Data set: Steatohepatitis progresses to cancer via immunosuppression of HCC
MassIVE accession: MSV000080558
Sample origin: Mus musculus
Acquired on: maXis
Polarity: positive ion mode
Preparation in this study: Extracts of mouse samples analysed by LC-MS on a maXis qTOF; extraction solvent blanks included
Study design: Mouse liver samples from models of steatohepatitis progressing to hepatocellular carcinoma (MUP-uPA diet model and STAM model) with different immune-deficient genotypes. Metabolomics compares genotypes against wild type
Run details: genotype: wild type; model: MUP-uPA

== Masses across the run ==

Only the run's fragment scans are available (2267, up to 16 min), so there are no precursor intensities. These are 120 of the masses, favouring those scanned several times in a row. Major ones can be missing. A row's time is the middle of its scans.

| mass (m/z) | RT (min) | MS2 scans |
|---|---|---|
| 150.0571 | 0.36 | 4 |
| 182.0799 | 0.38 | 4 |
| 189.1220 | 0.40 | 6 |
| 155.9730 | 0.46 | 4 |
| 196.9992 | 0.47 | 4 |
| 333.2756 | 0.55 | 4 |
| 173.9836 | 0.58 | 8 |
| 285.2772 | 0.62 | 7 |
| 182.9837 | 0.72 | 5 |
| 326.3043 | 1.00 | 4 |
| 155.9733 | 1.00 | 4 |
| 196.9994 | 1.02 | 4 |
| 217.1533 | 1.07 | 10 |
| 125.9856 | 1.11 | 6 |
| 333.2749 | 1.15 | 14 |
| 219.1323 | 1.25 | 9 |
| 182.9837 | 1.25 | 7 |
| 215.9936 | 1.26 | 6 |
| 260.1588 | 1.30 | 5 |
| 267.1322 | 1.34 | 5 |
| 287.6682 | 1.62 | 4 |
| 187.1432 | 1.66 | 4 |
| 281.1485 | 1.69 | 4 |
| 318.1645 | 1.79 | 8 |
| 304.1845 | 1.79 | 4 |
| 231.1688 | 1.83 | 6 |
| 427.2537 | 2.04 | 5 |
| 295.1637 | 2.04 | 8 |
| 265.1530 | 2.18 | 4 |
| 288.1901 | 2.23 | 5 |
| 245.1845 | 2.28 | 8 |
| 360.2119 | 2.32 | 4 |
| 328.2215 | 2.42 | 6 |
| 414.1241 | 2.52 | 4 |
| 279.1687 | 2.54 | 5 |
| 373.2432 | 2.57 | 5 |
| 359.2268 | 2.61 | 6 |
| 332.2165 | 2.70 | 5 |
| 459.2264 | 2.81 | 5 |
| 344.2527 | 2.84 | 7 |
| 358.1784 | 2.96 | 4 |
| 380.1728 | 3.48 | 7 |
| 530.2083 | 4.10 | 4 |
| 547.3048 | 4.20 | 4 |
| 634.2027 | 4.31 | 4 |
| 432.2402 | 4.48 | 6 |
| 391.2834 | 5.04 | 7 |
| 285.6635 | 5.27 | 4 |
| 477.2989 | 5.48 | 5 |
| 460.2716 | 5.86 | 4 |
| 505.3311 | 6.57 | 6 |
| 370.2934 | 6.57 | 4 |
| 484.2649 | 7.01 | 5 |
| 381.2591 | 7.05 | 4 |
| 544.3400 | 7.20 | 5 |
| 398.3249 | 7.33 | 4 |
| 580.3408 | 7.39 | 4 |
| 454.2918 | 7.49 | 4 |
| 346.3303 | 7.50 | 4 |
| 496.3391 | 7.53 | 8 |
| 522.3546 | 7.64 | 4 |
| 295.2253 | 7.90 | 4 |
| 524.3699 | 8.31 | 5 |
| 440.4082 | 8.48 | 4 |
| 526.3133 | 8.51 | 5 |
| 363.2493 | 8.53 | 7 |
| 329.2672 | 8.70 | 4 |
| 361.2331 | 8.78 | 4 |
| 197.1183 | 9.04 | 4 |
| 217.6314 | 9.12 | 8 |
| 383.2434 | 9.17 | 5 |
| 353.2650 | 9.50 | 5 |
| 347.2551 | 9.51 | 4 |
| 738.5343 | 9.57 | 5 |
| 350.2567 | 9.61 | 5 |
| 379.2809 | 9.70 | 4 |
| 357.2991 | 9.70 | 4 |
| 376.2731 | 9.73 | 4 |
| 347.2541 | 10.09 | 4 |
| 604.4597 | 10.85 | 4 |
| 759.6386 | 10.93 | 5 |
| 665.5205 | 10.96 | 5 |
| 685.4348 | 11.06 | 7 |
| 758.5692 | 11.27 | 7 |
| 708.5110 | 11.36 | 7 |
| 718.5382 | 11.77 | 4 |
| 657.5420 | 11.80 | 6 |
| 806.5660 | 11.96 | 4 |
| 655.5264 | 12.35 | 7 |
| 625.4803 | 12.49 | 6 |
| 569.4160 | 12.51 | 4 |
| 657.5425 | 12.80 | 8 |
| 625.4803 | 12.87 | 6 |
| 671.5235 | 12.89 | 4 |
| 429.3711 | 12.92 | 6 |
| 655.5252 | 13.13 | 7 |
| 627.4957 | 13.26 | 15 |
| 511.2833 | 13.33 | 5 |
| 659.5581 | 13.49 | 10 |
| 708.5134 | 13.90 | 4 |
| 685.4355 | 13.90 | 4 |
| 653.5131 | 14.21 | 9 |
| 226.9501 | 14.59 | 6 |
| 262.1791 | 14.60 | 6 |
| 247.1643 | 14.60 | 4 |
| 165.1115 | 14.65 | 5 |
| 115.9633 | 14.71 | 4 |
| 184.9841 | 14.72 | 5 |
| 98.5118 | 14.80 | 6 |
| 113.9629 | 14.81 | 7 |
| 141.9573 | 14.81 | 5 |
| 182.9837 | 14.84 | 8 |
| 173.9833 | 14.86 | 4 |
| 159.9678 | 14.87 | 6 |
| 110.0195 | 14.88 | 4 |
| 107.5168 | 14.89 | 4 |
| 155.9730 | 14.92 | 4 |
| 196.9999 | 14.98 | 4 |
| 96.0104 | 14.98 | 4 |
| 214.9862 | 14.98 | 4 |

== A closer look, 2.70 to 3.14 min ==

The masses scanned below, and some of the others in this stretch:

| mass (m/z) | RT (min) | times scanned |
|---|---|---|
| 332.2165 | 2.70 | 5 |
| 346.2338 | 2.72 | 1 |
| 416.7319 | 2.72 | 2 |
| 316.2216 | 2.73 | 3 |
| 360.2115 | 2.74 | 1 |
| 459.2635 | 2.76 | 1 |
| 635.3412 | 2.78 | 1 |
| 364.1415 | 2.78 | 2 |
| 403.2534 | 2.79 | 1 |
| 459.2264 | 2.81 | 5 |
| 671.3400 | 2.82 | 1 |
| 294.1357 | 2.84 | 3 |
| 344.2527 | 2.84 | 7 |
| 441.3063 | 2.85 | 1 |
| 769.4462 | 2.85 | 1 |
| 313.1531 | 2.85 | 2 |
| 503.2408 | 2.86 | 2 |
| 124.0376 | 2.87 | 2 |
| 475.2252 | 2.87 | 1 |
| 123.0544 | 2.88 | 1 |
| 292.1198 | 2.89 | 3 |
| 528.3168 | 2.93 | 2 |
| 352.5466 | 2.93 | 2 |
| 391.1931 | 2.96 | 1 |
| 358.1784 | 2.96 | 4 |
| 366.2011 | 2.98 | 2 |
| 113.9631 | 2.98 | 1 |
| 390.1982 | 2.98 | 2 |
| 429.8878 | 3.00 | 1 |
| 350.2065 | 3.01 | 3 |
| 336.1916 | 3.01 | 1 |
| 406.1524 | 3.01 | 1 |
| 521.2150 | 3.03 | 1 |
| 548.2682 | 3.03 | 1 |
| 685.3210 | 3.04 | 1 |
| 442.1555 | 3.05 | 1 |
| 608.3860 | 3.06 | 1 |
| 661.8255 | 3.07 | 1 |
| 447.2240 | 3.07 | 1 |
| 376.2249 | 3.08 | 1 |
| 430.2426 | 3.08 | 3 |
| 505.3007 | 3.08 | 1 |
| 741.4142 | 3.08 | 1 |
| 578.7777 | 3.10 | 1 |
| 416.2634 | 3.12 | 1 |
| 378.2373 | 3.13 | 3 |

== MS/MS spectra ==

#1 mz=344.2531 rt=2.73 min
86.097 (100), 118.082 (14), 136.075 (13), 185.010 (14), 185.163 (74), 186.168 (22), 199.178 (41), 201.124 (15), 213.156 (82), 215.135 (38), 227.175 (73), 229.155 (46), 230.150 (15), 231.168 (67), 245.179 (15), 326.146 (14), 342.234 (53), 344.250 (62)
Ion formula probably C17H34N3O4+. A better scan would help confirm this. Estimated probability 0.73.
Fragment ions: 344.250 C17H34N3O4+ precursor; 231.168 C11H23N2O3+; 229.155 C11H21N2O3+; 227.175 C12H23N2O2+; 213.156 C11H21N2O2+; 199.178 C11H23N2O+; 185.163 C10H21N2O+; 136.075 C8H10NO+; 86.097 C5H12N+

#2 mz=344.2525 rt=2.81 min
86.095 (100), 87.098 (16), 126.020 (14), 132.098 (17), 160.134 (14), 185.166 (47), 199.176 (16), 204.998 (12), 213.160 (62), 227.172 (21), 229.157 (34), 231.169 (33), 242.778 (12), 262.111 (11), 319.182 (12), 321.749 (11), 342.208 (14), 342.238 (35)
C17H34N3O4+; most likely C17H33N3O4 as [M+H]+. No structure assigned. A better scan would help confirm this. Estimated probability 0.74.
Ranked candidates for C17H33N3O4 [M+H]+: Val-Ile-Ile, CCC(C)C(NC(=O)C(NC(=O)C(N)C(C)C)C(C)CC)C(=O)O: 0.25; Val-Ile-Leu, CCC(C)C(NC(=O)C(N)C(C)C)C(=O)NC(CC(C)C)C(=O)O: 0.05; Ile-Val-Ile, CCC(C)C(N)C(=O)NC(C(=O)NC(C(=O)O)C(C)CC)C(C)C: 0.03; Ile-Val-Leu, CCC(C)C(N)C(=O)NC(C(=O)NC(CC(C)C)C(=O)O)C(C)C: 0.03; Leu-Val-Ile, CCC(C)C(NC(=O)C(NC(=O)C(N)CC(C)C)C(C)C)C(=O)O: 0.03; none of these: 0.61
Fragment ions: 231.169 C11H23N2O3+; 229.157 C16H21O+; 227.172 C12H23N2O2+; 213.160 C11H21N2O2+; 185.166 C10H21N2O+; 86.095 C5H12N+

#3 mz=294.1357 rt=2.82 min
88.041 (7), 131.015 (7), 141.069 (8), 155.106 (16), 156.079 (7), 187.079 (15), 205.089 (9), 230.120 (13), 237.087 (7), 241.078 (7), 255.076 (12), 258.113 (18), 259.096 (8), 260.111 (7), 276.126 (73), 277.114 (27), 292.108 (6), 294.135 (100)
Neutral losses: H2O to 276.126, H2O + NH3 to 259.096, 2 H2O to 258.113, CH2O2 + H2O to 230.120.

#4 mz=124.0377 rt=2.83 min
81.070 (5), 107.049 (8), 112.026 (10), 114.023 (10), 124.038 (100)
Ion formula probably C6H6NO2+. A better scan would help confirm this.

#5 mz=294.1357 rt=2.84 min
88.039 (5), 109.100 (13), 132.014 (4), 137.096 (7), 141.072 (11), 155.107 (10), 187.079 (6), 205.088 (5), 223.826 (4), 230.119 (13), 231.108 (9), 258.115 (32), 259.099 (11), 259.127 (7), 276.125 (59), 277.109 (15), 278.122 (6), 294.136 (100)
Ion formula probably C12H24NO5S+. Estimated probability 0.59.
Fragment ions: 294.136 C12H24NO5S+ precursor; 277.109 C12H21O5S+ (NH3 lost); 276.125 C12H22NO4S+ (H2O lost); 259.099 C12H19O4S+ (H2O + NH3 lost); 258.115 C12H20NO3S+ (2 H2O lost); 230.119 C11H20NO2S+ (CH2O2 + H2O lost); 205.088 C9H17O3S+ (C3H7NO2 lost); 187.079 C9H15O2S+; 155.107 C9H15O2+; 141.072 C8H13S+; 137.096 C9H13O+; 109.100 C8H13+; 88.039 C3H6NO2+

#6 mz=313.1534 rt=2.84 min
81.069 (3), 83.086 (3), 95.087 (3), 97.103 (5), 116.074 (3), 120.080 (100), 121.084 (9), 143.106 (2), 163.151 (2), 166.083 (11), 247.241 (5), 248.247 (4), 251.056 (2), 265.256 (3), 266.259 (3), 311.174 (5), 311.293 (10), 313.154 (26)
[M+H]+ of C18H20N2O3; a weak lead is Phe-Phe, NC(Cc1ccccc1)C(=O)NC(Cc1ccccc1)C(=O)O or something close to it. Estimated probability 0.58. Class: Carboxylic acids and derivatives.
Fragment ions: 313.154 C18H21N2O3+ precursor; 120.080 C8H10N+

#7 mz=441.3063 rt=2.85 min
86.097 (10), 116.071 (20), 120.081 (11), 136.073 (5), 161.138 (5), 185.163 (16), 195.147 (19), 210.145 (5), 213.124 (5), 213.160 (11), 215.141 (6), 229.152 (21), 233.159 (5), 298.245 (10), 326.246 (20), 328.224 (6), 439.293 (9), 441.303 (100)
Ion formula probably C22H41N4O5+. A better scan would help confirm this. Estimated probability 0.79.
Fragment ions: 441.303 C22H41N4O5+ precursor; 298.245 C16H32N3O2+; 233.159 C9H21N4O3+; 229.152 C11H21N2O3+; 215.141 C15H19O+; 213.160 C11H21N2O2+; 210.145 C7H20N3O4+; 195.147 C11H19N2O+; 185.163 C10H21N2O+; 161.138 C6H17N4O+; 120.081 C8H10N+; 116.071 C5H10NO2+; 86.097 C5H12N+

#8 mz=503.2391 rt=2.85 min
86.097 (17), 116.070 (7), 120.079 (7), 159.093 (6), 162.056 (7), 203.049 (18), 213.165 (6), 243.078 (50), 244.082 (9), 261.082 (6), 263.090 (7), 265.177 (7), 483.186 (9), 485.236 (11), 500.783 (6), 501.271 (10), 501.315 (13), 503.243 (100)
Small ions: 116.070 C5H10NO2+, 86.097 C5H12N+. Commonly read as 86.097 (leucine or isoleucine immonium), though other structures fit.

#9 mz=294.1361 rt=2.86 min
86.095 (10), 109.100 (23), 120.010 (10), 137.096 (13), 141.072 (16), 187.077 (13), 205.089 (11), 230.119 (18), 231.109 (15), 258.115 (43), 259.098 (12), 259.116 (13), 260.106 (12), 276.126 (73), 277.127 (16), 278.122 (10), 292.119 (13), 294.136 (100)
Ion formula probably C12H24NO5S+. Estimated probability 0.57.
Fragment ions: 294.136 C12H24NO5S+ precursor; 276.126 C12H22NO4S+ (H2O lost); 259.098 C12H19O4S+ (H2O + NH3 lost); 258.115 C12H20NO3S+ (2 H2O lost); 230.119 C11H20NO2S+ (CH2O2 + H2O lost); 205.089 C9H17O3S+ (C3H7NO2 lost); 187.077 C9H15O2S+; 141.072 C8H13S+; 137.096 C9H13O+; 120.010 C3H6NO2S+; 109.100 C8H13+; 86.095 C5H12N+

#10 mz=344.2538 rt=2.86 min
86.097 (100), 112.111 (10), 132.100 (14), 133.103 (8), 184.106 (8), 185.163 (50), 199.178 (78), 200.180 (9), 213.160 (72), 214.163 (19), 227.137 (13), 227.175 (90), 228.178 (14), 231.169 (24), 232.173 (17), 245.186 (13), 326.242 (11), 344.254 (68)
Ion formula probably C17H34N3O4+. Estimated probability 0.67.
Ranked candidates for C17H33N3O4 [M+H]+: Ile-Ile-Val, CCC(C)C(N)C(=O)NC(C(=O)NC(C(=O)O)C(C)C)C(C)CC: 0.14; Leu-Ile-Val, CCC(C)C(NC(=O)C(N)CC(C)C)C(=O)NC(C(=O)O)C(C)C: 0.09; Leu-Leu-Val, CC(C)CC(N)C(=O)NC(CC(C)C)C(=O)NC(C(=O)O)C(C)C: 0.08; Ile-Leu-Val, CCC(C)C(N)C(=O)NC(CC(C)C)C(=O)NC(C(=O)O)C(C)C: 0.04; Ile-Val-Ile, CCC(C)C(N)C(=O)NC(C(=O)NC(C(=O)O)C(C)CC)C(C)C: 0.04; none of these: 0.61
Fragment ions: 344.254 C17H34N3O4+ precursor; 326.242 C17H32N3O3+ (H2O lost); 245.186 C12H25N2O3+ (C5H9NO lost); 231.169 C11H23N2O3+; 227.175 C12H23N2O2+; 227.137 C11H19N2O3+; 213.160 C11H21N2O2+; 199.178 C11H23N2O+; 185.163 C10H21N2O+; 184.106 C8H14N3O2+; 132.100 C6H14NO2+; 112.111 C7H14N+; 86.097 C5H12N+

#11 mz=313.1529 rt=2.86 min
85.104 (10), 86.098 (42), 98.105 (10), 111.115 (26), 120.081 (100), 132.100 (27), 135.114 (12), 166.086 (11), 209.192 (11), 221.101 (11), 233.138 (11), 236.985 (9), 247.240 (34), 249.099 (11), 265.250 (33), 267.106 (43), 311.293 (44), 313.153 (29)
[M+H]+ of C18H20N2O3; a weak lead is Phe-Phe, NC(Cc1ccccc1)C(=O)NC(Cc1ccccc1)C(=O)O or something close to it. Estimated probability 0.52. Class: Carboxylic acids and derivatives. A better scan would help confirm this.
Fragment ions: 313.153 C18H21N2O3+ precursor; 249.099 C16H13N2O+; 166.086 C9H12NO2+; 135.114 C10H15+; 132.100 C6H14NO2+; 120.081 C8H10N+; 111.115 C8H15+

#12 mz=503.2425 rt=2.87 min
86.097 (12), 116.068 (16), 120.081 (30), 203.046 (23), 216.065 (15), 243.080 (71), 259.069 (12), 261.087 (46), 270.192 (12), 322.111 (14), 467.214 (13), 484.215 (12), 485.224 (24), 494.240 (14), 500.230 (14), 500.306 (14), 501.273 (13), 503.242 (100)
Ranked ion formulas (unconfirmed): C27H36KN4O3+ 0.51. If right, neutral C27H36N4O3, [M+K]+. Under C27H36KN4O3+: assigned ions: 485.224 C27H34KN4O2+, 467.214 C27H32KN4O+, 259.069 C13H16KO3+, 243.080 C18H11O+, 216.065 C12H10NO3+, 120.081 C8H10N+, 86.097 C5H12N+.

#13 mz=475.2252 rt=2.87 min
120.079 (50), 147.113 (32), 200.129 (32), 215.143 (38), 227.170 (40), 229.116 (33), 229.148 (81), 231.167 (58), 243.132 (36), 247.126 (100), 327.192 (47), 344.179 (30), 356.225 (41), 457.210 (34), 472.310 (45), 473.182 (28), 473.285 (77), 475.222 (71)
C20H35N4O7S+; most likely C20H34N4O7S as [M+H]+. No structure assigned. A better scan would help confirm this. Estimated probability 0.75.
Fragment ions: 475.222 C20H35N4O7S+ precursor; 457.210 C20H33N4O6S+ (H2O lost); 356.225 C19H34NO3S+; 243.132 C11H19N2O4+; 231.167 C11H23N2O3+; 229.148 C10H21N4S+; 229.116 C10H17N2O4+; 147.113 C6H15N2O2+; 120.079 C8H10N+

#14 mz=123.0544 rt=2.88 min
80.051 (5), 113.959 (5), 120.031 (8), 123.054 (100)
Ion formula probably C6H7N2O+.

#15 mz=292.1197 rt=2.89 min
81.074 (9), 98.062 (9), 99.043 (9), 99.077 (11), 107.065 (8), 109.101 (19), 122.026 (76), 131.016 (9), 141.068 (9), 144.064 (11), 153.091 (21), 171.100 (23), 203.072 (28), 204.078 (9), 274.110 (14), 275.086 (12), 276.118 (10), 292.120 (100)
C12H22NO5S+; most likely C12H21NO5S as [M+H]+. No structure assigned. A better scan would help confirm this. Estimated probability 0.90.
Fragment ions: 292.120 C12H22NO5S+ precursor; 274.110 C12H20NO4S+ (H2O lost); 203.072 C9H15O3S+ (C3H7NO2 lost); 171.100 C9H15O3+; 153.091 C9H13O2+; 144.064 C6H10NO3+; 141.068 C11H9+; 131.016 C5H7O2S+; 122.026 C3H8NO2S+; 109.101 C8H13+; 99.043 C5H7O2+

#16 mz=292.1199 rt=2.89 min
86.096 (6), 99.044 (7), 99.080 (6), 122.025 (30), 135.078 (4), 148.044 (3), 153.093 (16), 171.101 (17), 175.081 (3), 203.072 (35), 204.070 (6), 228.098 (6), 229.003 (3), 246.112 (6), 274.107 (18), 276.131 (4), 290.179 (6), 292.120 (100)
Ion formula probably C12H22NO5S+. Estimated probability 0.59.
Fragment ions: 292.120 C12H22NO5S+ precursor; 274.107 C12H20NO4S+ (H2O lost); 246.112 C11H20NO3S+ (CH2O2 lost); 203.072 C9H15O3S+ (C3H7NO2 lost); 171.101 C9H15O3+; 135.078 C9H11O+; 122.025 C3H8NO2S+; 99.080 C6H11O+; 99.044 C5H7O2+; 86.096 C5H12N+

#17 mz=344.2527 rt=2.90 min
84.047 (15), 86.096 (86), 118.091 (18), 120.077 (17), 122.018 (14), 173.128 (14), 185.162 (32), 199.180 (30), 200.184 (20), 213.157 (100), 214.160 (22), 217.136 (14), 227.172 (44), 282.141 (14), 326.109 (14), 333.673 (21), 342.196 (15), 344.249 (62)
C17H34N3O4+; most likely C17H33N3O4 as [M+H]+. No structure assigned. A better scan would help confirm this. Estimated probability 0.74.
Ranked candidates for C17H33N3O4 [M+H]+: Val-Ile-Ile, CCC(C)C(NC(=O)C(NC(=O)C(N)C(C)C)C(C)CC)C(=O)O: 0.25; Val-Ile-Leu, CCC(C)C(NC(=O)C(N)C(C)C)C(=O)NC(CC(C)C)C(=O)O: 0.05; Ile-Val-Ile, CCC(C)C(N)C(=O)NC(C(=O)NC(C(=O)O)C(C)CC)C(C)C: 0.03; Ile-Val-Leu, CCC(C)C(N)C(=O)NC(C(=O)NC(CC(C)C)C(=O)O)C(C)C: 0.03; Leu-Val-Ile, CCC(C)C(NC(=O)C(NC(=O)C(N)CC(C)C)C(C)C)C(=O)O: 0.03; none of these: 0.61
Fragment ions: 344.249 C17H34N3O4+ precursor; 227.172 C12H23N2O2+; 213.157 C11H21N2O2+; 199.180 C11H23N2O+; 185.162 C10H21N2O+; 173.128 C8H17N2O2+; 86.096 C5H12N+

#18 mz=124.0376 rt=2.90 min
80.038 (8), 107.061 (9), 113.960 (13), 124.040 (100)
The ion is C6H6NO2+. A better scan would help confirm this.

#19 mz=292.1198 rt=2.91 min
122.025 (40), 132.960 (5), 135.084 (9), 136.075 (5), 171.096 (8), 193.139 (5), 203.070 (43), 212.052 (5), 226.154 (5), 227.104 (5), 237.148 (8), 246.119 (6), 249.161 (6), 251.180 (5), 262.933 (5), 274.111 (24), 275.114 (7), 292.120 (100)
The ion is C12H22NO5S+. A better scan would help confirm this.

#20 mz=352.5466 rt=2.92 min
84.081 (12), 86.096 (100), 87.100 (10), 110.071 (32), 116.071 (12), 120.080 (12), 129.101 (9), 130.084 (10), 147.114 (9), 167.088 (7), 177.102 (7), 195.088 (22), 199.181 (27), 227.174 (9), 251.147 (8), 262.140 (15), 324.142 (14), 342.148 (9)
Small ions: 116.071 C5H10NO2+, 86.096 C5H12N+, 84.081 C5H10N+. Commonly read as 86.096 (leucine or isoleucine immonium), though other structures fit.

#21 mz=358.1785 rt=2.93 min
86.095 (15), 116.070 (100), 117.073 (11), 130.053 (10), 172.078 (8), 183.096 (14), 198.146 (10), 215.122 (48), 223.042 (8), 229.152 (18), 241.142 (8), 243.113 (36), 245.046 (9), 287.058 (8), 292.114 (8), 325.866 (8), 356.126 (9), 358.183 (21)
C16H28N3O4S+; most likely C16H27N3O4S as [M+H]+. No structure assigned. A better scan would help confirm this. Estimated probability 0.81.
Fragment ions: 241.142 C13H21O4+; 229.152 C11H21N2O3+; 215.122 C10H19N2OS+; 198.146 C11H20NO2+; 172.078 C8H14NOS+; 116.070 C5H10NO2+; 86.095 C5H12N+

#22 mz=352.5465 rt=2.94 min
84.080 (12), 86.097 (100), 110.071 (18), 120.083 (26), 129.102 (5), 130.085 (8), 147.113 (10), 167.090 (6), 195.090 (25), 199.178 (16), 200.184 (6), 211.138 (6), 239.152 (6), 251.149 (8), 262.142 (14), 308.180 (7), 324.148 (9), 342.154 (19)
Small ions: 86.097 C5H12N+, 84.080 C5H10N+. Commonly read as 86.097 (leucine or isoleucine immonium), though other structures fit.

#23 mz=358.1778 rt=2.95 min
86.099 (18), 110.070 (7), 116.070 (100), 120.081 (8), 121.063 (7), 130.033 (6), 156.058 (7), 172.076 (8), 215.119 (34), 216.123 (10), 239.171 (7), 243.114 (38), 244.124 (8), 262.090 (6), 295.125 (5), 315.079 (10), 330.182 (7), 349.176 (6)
C16H28N3O4S+; most likely C16H27N3O4S as [M+H]+. No structure assigned. Estimated probability 0.79. Class: Carboxylic acids and derivatives. A better scan would help confirm this.
Fragment ions: 330.182 C15H28N3O3S+ (CO lost); 262.090 C14H16NO2S+; 215.119 C10H19N2OS+; 156.058 C6H10N3S+; 130.033 C5H8NOS+; 121.063 C8H9O+; 120.081 C8H10N+; 116.070 C5H10NO2+; 110.070 C5H8N3+

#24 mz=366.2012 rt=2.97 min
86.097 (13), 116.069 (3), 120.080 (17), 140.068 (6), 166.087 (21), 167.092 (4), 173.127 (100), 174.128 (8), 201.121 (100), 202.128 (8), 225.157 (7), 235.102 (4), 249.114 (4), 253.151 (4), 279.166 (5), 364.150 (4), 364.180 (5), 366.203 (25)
C18H28N3O5+; most likely C18H27N3O5 as [M+H]+. No structure assigned. Estimated probability 0.98.
Ranked candidates for C18H27N3O5 [M+H]+: Ser-Leu-Phe, CC(C)CC(NC(=O)C(N)CO)C(=O)NC(Cc1ccccc1)C(=O)O: 0.08; Ser-Ile-Phe, CCC(C)C(NC(=O)C(N)CO)C(=O)NC(Cc1ccccc1)C(=O)O: 0.05; none of these: 0.87
Fragment ions: 366.203 C18H28N3O5+ precursor; 279.166 C15H23N2O3+ (C3H5NO2 lost); 253.151 C13H21N2O3+; 225.157 C12H21N2O2+; 201.121 C9H17N2O3+; 173.127 C8H17N2O2+; 166.087 C9H12NO2+; 140.068 C7H10NO2+; 120.080 C8H10N+; 86.097 C5H12N+

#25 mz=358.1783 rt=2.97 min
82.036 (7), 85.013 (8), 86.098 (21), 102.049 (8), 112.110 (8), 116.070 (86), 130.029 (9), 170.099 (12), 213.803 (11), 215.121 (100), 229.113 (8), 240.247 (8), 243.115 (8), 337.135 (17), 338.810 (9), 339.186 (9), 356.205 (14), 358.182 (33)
C16H28N3O4S+; most likely C16H27N3O4S as [M+H]+. No structure assigned. A better scan would help confirm this. Estimated probability 0.80.
Fragment ions: 243.115 C11H19N2O2S+; 215.121 C10H19N2OS+; 170.099 C9H16NS+; 116.070 C5H10NO2+; 112.110 C7H14N+

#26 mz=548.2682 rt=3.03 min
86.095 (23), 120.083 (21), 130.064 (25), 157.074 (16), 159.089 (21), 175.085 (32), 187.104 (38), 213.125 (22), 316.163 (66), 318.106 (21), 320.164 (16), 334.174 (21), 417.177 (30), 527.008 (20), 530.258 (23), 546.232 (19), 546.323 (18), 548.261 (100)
Neutral losses: H2O to 530.258. Small ions: 86.095 C5H12N+. Commonly read as 86.095 (leucine or isoleucine immonium), though other structures fit.

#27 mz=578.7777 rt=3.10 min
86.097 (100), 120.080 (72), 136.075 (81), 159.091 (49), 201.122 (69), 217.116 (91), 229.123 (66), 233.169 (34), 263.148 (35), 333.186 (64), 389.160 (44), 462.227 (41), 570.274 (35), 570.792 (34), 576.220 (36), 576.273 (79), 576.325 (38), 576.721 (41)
Small ions: 86.097 C5H12N+. Commonly read as 86.097 (leucine or isoleucine immonium), though other structures fit.

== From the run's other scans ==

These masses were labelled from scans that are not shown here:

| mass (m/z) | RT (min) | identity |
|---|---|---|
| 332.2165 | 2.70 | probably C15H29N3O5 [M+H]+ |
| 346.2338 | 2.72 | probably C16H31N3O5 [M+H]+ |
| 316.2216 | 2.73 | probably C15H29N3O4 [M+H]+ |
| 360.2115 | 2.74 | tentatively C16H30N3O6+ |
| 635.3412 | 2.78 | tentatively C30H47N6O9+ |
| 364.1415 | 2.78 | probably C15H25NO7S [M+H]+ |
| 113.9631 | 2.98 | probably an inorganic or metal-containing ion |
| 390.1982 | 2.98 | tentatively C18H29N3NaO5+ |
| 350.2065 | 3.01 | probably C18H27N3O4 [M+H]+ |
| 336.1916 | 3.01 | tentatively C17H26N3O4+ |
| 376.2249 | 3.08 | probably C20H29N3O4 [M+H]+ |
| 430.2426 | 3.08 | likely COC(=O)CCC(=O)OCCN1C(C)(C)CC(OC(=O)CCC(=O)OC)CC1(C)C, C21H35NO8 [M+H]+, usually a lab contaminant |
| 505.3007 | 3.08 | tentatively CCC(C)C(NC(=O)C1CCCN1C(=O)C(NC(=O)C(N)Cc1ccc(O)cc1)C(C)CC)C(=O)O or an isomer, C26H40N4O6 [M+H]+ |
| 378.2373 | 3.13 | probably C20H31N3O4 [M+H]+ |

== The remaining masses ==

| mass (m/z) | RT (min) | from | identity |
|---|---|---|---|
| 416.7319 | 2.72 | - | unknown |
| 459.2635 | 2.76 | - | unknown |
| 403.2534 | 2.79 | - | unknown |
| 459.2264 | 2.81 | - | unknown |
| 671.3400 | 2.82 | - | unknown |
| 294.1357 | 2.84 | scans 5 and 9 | tentatively C12H24NO5S+ |
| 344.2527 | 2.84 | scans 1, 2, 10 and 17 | probably C17H33N3O4 [M+H]+ |
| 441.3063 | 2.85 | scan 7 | tentatively C22H41N4O5+ |
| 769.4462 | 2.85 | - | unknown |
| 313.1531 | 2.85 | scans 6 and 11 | tentatively Phe-Phe or an isomer, C18H20N2O3 [M+H]+ |
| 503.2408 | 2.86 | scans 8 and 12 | unknown |
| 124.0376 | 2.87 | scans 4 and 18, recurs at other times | tentatively C6H6NO2+ (perhaps background, or a peak's tail) |
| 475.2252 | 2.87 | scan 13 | probably C20H34N4O7S [M+H]+ |
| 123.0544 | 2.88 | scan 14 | tentatively C6H7N2O+ |
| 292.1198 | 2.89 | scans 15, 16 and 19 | probably C12H21NO5S [M+H]+ |
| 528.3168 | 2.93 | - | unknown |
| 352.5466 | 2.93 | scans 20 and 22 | unknown |
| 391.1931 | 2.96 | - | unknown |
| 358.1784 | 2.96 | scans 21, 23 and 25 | probably C16H27N3O4S [M+H]+ |
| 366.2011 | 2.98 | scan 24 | probably C18H27N3O5 [M+H]+ |
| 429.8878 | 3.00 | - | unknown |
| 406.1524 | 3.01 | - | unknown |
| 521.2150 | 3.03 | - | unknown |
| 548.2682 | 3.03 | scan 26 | unknown |
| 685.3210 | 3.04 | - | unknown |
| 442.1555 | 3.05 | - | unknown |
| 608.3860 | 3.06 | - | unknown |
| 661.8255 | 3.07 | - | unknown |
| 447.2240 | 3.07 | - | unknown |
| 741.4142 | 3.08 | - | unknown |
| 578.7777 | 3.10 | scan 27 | unknown |
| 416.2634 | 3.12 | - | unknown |